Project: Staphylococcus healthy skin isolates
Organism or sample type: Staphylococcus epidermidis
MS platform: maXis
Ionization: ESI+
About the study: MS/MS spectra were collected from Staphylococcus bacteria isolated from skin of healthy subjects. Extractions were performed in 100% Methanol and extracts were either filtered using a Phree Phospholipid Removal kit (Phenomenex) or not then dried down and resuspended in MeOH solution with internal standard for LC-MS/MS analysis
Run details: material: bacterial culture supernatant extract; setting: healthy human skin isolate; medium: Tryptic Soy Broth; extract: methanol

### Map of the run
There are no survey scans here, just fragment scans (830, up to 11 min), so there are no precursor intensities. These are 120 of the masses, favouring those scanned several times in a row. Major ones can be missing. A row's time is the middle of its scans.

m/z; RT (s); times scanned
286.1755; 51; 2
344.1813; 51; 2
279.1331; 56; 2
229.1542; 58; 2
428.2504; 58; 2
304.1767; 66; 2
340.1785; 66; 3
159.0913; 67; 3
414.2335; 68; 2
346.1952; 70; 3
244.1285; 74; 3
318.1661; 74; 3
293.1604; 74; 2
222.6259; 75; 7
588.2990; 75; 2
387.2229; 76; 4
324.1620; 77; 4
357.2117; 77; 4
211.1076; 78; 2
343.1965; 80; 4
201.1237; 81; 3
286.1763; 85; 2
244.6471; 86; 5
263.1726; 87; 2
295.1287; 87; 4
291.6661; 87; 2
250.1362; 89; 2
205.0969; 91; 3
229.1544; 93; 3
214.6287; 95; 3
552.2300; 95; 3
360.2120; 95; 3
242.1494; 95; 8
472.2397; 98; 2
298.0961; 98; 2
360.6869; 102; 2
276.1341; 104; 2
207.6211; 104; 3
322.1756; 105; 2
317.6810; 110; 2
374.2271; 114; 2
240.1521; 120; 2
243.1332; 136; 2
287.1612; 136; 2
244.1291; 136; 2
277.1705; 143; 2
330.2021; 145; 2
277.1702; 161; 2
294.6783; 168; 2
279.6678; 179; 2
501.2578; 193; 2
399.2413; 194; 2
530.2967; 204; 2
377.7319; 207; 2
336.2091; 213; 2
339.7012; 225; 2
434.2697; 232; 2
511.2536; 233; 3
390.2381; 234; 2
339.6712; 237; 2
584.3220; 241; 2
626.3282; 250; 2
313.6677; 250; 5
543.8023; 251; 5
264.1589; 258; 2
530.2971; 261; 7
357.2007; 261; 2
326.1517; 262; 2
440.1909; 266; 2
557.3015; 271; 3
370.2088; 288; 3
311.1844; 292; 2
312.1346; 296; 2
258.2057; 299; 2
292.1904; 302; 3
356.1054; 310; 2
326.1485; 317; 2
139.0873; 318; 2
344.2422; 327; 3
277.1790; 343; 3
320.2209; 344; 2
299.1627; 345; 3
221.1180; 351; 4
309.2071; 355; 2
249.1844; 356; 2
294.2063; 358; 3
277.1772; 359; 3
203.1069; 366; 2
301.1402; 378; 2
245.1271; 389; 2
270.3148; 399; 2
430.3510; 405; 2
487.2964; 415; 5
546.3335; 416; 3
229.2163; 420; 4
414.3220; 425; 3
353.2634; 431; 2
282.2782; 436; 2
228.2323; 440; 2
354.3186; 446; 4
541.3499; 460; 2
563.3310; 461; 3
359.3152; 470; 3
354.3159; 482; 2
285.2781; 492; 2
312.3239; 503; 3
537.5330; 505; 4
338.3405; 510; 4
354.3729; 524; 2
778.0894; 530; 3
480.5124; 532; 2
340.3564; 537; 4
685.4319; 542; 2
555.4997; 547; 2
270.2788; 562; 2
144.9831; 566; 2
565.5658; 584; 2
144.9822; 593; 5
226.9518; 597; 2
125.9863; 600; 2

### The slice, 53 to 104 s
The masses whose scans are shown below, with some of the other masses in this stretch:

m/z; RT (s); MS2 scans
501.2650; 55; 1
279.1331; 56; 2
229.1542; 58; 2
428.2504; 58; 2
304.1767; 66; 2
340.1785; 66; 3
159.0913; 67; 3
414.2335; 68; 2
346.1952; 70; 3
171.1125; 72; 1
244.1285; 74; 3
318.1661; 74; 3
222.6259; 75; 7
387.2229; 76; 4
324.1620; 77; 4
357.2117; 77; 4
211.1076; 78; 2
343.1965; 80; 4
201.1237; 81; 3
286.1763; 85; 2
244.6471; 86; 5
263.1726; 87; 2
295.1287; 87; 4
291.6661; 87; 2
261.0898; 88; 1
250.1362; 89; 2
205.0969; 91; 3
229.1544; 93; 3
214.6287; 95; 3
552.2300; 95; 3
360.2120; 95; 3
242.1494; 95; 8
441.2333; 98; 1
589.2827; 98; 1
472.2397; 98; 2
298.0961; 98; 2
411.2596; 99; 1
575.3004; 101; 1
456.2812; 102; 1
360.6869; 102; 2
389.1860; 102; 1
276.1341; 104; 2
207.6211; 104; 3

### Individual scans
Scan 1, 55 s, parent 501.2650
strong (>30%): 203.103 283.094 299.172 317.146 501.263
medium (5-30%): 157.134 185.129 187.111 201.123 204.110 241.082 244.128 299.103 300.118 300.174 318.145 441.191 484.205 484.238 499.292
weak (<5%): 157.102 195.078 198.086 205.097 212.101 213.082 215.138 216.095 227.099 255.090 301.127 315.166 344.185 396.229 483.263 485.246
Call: C21H37N6O8+; most likely C21H36N6O8 as [M+H]+. No structure assigned. Class: Polypeptides.
Peak assignments: m/z 157.134 C8H17N2O+; m/z 185.129 C9H17N2O2+; m/z 187.111 C13H15O+; m/z 201.123 C9H17N2O3+; m/z 215.138 C10H19N2O3+; m/z 283.094 C12H15N2O6+; m/z 317.146 C12H21N4O6+; m/z 396.229 C16H34N3O8+; m/z 484.238 C21H34N5O8+ loss of NH3; m/z 501.263 precursor

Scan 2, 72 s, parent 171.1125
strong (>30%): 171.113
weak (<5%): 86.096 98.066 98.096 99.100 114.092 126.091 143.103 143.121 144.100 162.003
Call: Ion formula C8H15N2O2+; adduct and structure open. May be an in-source fragment.
Peak assignments: m/z 86.096 C5H12N+ loss of C3H3NO2; m/z 98.096 C6H12N+ loss of C2H3NO2; m/z 114.092 C6H12NO+ loss of C2H3NO; m/z 126.091 C7H12NO+ loss of CH3NO; m/z 144.100 C7H14NO2+ loss of HCN; m/z 171.113 precursor

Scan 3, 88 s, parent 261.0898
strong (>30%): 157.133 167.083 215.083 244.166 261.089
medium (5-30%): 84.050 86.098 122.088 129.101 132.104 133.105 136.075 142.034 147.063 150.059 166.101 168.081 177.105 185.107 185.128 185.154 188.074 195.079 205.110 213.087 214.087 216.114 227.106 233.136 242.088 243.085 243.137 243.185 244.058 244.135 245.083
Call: Tentatively PyroGlu-Met, CSCCC(NC(=O)C1CCC(=O)N1)C(=O)O or a related isomer (C10H16N2O4S, [M+H]+). This scan alone may not settle the call.
Peak assignments: m/z 86.098 C5H12N+; m/z 129.101 C6H13N2O+; m/z 133.105 C7H17S+; m/z 136.075 C8H10NO+; m/z 142.034 C6H8NOS+; m/z 150.059 C5H12NO2S+; m/z 157.133 C8H17N2O+; m/z 167.083 C8H11N2O2+ loss of C2H6O2S; m/z 177.105 C7H17N2OS+ loss of C3O3; m/z 185.128 C9H17N2O2+ loss of CO2S; m/z 188.074 C8H14NO2S+ loss of C2H3NO2; m/z 195.079 C6H15N2O3S+ loss of C4H2O; m/z 213.087 C9H13N2O4+ loss of CH4S; m/z 215.083 C9H15N2O2S+ loss of CH2O2; m/z 261.089 precursor
Candidates for C10H16N2O4S [M+H]+, with the chance of each: PyroGlu-Met, CSCCC(NC(=O)C1CCC(=O)N1)C(=O)O, p=0.27; none of these, p=0.73

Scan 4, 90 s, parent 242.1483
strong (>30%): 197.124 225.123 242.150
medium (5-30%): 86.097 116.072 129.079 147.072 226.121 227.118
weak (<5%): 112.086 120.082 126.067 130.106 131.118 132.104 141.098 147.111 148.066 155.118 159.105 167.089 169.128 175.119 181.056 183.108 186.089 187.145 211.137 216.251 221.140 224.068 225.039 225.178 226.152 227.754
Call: Tentatively CC(C)CC1NC(=O)C(CCC(N)=O)NC1=O or a related isomer (C11H19N3O3, [M+H]+). Class: Carboxylic acids and derivatives.
Peak assignments: m/z 86.097 C5H12N+; m/z 112.086 C5H10N3+; m/z 116.072 C5H10NO2+; m/z 120.082 C8H10N+; m/z 225.123 C11H17N2O3+ loss of NH3; m/z 226.121 C10H16N3O3+ loss of CH4; m/z 242.150 precursor

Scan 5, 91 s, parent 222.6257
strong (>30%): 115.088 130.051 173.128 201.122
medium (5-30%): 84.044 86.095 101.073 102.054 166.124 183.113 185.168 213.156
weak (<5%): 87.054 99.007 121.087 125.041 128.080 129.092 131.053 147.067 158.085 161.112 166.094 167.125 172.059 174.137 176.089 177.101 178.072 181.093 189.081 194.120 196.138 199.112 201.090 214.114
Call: No formula scored well. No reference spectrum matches.

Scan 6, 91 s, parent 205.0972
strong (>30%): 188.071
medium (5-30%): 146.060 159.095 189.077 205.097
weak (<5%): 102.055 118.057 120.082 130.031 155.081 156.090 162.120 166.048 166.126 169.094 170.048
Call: Likely Tryptophan, NC(Cc1c[nH]c2ccccc12)C(=O)O (C11H12N2O2, [M+H]+). Class: Indoles and derivatives.
Peak assignments: m/z 120.082 C8H10N+ loss of C3H3NO2; m/z 146.060 C9H8NO+ loss of C2H5NO; m/z 188.071 C11H10NO2+ loss of NH3; m/z 205.097 precursor
Candidates for C11H12N2O2 [M+H]+, with the chance of each: Tryptophan, NC(Cc1c[nH]c2ccccc12)C(=O)O, p=0.76; none of these, p=0.24

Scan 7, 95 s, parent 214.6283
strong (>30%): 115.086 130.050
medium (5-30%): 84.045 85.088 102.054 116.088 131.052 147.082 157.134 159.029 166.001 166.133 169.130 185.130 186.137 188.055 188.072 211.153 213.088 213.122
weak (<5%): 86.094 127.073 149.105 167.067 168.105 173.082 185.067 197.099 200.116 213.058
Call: No formula scored well. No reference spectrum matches.

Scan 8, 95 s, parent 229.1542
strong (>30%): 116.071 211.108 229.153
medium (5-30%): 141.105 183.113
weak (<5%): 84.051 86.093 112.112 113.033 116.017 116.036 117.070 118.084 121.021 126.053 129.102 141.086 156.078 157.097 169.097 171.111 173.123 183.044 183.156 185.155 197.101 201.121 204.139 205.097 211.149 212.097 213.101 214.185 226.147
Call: C11H21N2O3+; most likely C11H20N2O3 as [M+H]+. No structure assigned. Class: Carboxylic acids and derivatives. This scan alone may not settle the call.
Peak assignments: m/z 116.036 C4H6NO3+; m/z 116.071 C5H10NO2+; m/z 183.113 C9H15N2O2+ loss of C2H6O; m/z 229.153 precursor
Candidates for C11H20N2O3 [M+H]+, with the chance of each: Leucylproline, CC(C)CC(N)C(=O)N1CCCC1C(=O)O, p=0.27; H-Ile-Pro-OH, CCC(C)C(N)C(=O)N1CCCC1C(=O)O, p=0.14; none of these, p=0.59

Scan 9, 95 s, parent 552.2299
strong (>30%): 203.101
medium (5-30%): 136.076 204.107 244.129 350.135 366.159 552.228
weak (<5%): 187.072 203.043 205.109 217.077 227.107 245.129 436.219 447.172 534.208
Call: C24H34N5O10+; most likely C24H33N5O10 as [M+H]+. No structure assigned. Class: Polypeptides. This scan alone may not settle the call.
Peak assignments: m/z 136.076 C8H10NO+; m/z 244.129 C10H18N3O4+; m/z 366.159 C12H24N5O8+; m/z 552.228 precursor
Candidates for C24H33N5O10 [M+H]+, with the chance of each: CC(NC(=O)C(N)CC(=O)O)C(=O)NC(Cc1ccc(O)cc1)C(=O)N1CCCC1C(=O)NC(CO)C(=O)O, p=0.49; none of these, p=0.51

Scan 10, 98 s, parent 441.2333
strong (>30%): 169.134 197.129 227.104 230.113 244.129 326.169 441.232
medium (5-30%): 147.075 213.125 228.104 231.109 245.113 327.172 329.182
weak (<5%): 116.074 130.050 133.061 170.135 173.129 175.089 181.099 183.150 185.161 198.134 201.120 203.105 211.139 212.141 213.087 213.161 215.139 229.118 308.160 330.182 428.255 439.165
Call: C20H33N4O7+; most likely C20H32N4O7 as [M+H]+. No structure assigned.
Peak assignments: m/z 147.075 C5H11N2O3+; m/z 169.134 C9H17N2O+; m/z 173.129 C8H17N2O2+; m/z 197.129 C10H17N2O2+; m/z 215.139 C10H19N2O3+; m/z 227.104 C10H15N2O4+; m/z 229.118 C10H17N2O4+; m/z 230.113 C9H16N3O4+; m/z 231.109 C8H15N4O4+; m/z 244.129 C10H18N3O4+; m/z 245.113 C10H17N2O5+; m/z 326.169 C15H24N3O5+; m/z 441.232 precursor
Candidates for C20H32N4O7 [M+H]+, with the chance of each: CC(C)C(NC(=O)C1CCCN1)C(=O)NC(CCC(=O)O)C(=O)N1CCCC1C(=O)O (in silico), p=0.11; none of these, p=0.89

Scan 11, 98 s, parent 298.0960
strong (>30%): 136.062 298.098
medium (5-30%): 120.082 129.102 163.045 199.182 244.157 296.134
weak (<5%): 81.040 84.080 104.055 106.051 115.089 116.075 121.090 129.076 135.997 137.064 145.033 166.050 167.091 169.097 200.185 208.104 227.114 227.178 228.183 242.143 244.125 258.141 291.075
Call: [M+H]+ of C11H15N5O3S; best candidate, uncertain: 5'-methylthioadenosine, CSCC1OC(n2cnc3c(N)ncnc32)C(O)C1O. Class: 5'-deoxyribonucleosides.
Peak assignments: m/z 129.102 C6H13N2O+; m/z 136.062 C5H6N5+; m/z 298.098 precursor
Candidates for C11H15N5O3S [M+H]+, with the chance of each: 5'-methylthioadenosine, CSCC1OC(n2cnc3c(N)ncnc32)C(O)C1O, p=0.58; CSC1C(O)C(CO)OC1n1cnc2c(N)ncnc21, p=0.16; CC1(n2cnc3c(N)ncnc32)OC(CO)C(O)C1S, p=0.05; CC(O)C1OC(n2cnc3c(N)ncnc32)C(S)C1O, p=0.04; none of these, p=0.17

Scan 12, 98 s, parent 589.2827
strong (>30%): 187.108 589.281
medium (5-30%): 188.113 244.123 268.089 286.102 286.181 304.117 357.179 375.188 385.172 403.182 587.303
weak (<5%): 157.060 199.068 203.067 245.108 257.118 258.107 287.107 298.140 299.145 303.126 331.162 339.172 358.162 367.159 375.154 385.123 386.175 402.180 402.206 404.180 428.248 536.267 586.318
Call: C24H41N6O11+; most likely C24H40N6O11 as [M+H]+. No structure assigned. This scan alone may not settle the call.
Peak assignments: m/z 157.060 C6H9N2O3+; m/z 187.108 C8H15N2O3+; m/z 244.123 C5H18N5O6+; m/z 258.107 C10H16N3O5+; m/z 286.102 C11H16N3O6+; m/z 286.181 C18H24NO2+; m/z 358.162 C15H24N3O7+; m/z 375.154 C14H23N4O8+; m/z 402.180 C12H28N5O10+; m/z 404.180 C15H26N5O8+; m/z 589.281 precursor

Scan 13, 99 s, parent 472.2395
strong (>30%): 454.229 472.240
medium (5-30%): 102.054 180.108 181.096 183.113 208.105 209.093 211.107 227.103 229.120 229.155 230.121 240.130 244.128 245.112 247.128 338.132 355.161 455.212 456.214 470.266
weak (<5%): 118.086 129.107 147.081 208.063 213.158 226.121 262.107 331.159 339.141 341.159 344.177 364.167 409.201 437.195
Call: C20H34N5O8+; most likely C20H33N5O8 as [M+H]+. No structure assigned.
Peak assignments: m/z 102.054 C4H8NO2+; m/z 118.086 C5H12NO2+; m/z 147.081 C10H11O+; m/z 181.096 C9H13N2O2+; m/z 183.113 C9H15N2O2+; m/z 208.063 C11H6N5+; m/z 208.105 C5H14N5O4+; m/z 209.093 C10H13N2O3+; m/z 211.107 C10H15N2O3+; m/z 213.158 C11H21N2O2+; m/z 227.103 C10H15N2O4+; m/z 229.155 C11H21N2O3+; m/z 240.130 C6H18N5O5+; m/z 244.128 C10H18N3O4+; m/z 245.112 C10H17N2O5+; m/z 247.128 C10H19N2O5+; m/z 262.107 C14H16NO4+; m/z 331.159 C13H23N4O6+; m/z 355.161 C15H23N4O6+; m/z 364.167 C14H26N3O8+; m/z 454.229 C20H32N5O7+ loss of H2O; m/z 455.212 C20H31N4O8+ loss of NH3; m/z 472.240 precursor

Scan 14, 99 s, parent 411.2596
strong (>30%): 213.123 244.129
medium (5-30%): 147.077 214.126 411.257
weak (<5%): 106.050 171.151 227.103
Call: [M+H]+ of C20H34N4O5; probably CC(C)C(N)C(=O)NC(C(=O)N1CCCC1C(=O)N1CCCC1C(=O)O)C(C)C or a near isomer. Class: Polypeptides.
Peak assignments: m/z 147.077 C5H11N2O3+; m/z 213.123 C10H17N2O3+; m/z 244.129 C10H18N3O4+; m/z 411.257 precursor

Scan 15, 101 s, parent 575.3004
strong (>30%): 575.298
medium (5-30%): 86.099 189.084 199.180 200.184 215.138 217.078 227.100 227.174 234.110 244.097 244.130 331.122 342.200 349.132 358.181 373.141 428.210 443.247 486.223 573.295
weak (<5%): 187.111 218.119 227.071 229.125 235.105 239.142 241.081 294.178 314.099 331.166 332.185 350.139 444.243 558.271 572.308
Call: Neutral losses: NH3 to 558.271. No formula scored well. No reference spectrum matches.

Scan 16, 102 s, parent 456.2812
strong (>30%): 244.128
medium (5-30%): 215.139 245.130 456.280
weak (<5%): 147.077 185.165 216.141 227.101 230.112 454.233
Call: C21H38N5O6+; most likely C21H37N5O6 as [M+H]+. No structure assigned.
Peak assignments: m/z 185.165 C10H21N2O+; m/z 215.139 C10H19N2O3+; m/z 244.128 C10H18N3O4+; m/z 456.280 precursor
Candidates for C21H37N5O6 [M+H]+, with the chance of each: CCC(C)C(N)C(=O)NC(C(=O)N1CCCC1C(=O)NC(CCC(N)=O)C(=O)O)C(C)C (in silico), p=0.06; CC(C)CC(N)C(=O)NC(C(=O)N1CCCC1C(=O)NC(CCC(N)=O)C(=O)O)C(C)C (in silico), p=0.04; none of these, p=0.90

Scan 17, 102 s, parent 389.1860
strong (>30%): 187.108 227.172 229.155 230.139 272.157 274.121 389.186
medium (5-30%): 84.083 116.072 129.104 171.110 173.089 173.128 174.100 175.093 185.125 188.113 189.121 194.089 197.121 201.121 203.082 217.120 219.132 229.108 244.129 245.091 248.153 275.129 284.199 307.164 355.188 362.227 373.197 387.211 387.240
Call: C16H29N4O5S+; most likely C16H28N4O5S as [M+H]+. No structure assigned. Class: Polypeptides.
Peak assignments: m/z 116.072 C5H10NO2+; m/z 173.128 C8H17N2O2+; m/z 187.108 C8H15N2O3+; m/z 189.121 C8H17N2O3+; m/z 201.121 C9H17N2O3+; m/z 203.082 C11H11N2O2+; m/z 219.132 C9H19N2O4+; m/z 229.108 C11H17O5+; m/z 229.155 C11H21N2O3+; m/z 230.139 C11H20NO4+; m/z 244.129 C10H18N3O4+; m/z 284.199 C14H26N3O3+; m/z 307.164 C16H23N2O4+; m/z 389.186 precursor
Candidates for C16H28N4O5S [M+H]+, with the chance of each: CSCCC(NC(=O)C(C)N)C(=O)NC(C)C(=O)N1CCCC1C(=O)O (in silico), p=0.08; CSCCC(N)C(=O)NC(C)C(=O)NC(C)C(=O)N1CCCC1C(=O)O (in silico), p=0.03; none of these, p=0.89

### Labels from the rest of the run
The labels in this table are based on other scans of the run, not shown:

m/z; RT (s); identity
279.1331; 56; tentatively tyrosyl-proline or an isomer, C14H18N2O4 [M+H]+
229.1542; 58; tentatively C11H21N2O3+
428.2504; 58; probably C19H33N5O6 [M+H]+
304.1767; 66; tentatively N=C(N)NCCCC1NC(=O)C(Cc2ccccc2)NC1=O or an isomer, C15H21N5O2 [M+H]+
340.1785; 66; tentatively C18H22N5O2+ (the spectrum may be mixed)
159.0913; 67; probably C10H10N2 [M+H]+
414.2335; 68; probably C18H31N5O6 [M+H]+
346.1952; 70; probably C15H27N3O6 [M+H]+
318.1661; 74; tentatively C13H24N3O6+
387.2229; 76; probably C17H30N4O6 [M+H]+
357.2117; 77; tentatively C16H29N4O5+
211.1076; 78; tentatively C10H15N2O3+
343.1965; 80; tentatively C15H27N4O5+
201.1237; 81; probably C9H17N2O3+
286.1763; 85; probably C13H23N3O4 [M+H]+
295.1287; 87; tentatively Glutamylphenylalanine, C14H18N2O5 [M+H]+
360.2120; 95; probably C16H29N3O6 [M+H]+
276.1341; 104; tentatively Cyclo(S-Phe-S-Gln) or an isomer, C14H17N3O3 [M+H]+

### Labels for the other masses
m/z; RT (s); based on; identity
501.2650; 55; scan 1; probably C21H36N6O8 [M+H]+
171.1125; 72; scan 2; C8H15N2O2+
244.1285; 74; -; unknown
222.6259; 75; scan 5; unknown
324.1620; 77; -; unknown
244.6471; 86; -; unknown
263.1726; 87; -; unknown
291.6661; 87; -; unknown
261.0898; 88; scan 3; tentatively PyroGlu-Met or an isomer, C10H16N2O4S [M+H]+
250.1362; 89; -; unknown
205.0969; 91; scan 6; likely Tryptophan, C11H12N2O2 [M+H]+
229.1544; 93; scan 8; probably C11H20N2O3 [M+H]+
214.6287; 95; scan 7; unknown
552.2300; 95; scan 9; probably C24H33N5O10 [M+H]+
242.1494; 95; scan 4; tentatively CC(C)CC1NC(=O)C(CCC(N)=O)NC1=O or an isomer, C11H19N3O3 [M+H]+
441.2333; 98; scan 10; probably C20H32N4O7 [M+H]+
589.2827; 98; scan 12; probably C24H40N6O11 [M+H]+
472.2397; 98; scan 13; probably C20H33N5O8 [M+H]+
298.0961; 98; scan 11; tentatively 5'-methylthioadenosine, C11H15N5O3S [M+H]+
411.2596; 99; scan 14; likely CC(C)C(N)C(=O)NC(C(=O)N1CCCC1C(=O)N1CCCC1C(=O)O)C(C)C or an isomer, C20H34N4O5 [M+H]+
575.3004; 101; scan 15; unknown
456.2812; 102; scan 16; probably C21H37N5O6 [M+H]+
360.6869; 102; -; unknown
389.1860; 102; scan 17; probably C16H28N4O5S [M+H]+
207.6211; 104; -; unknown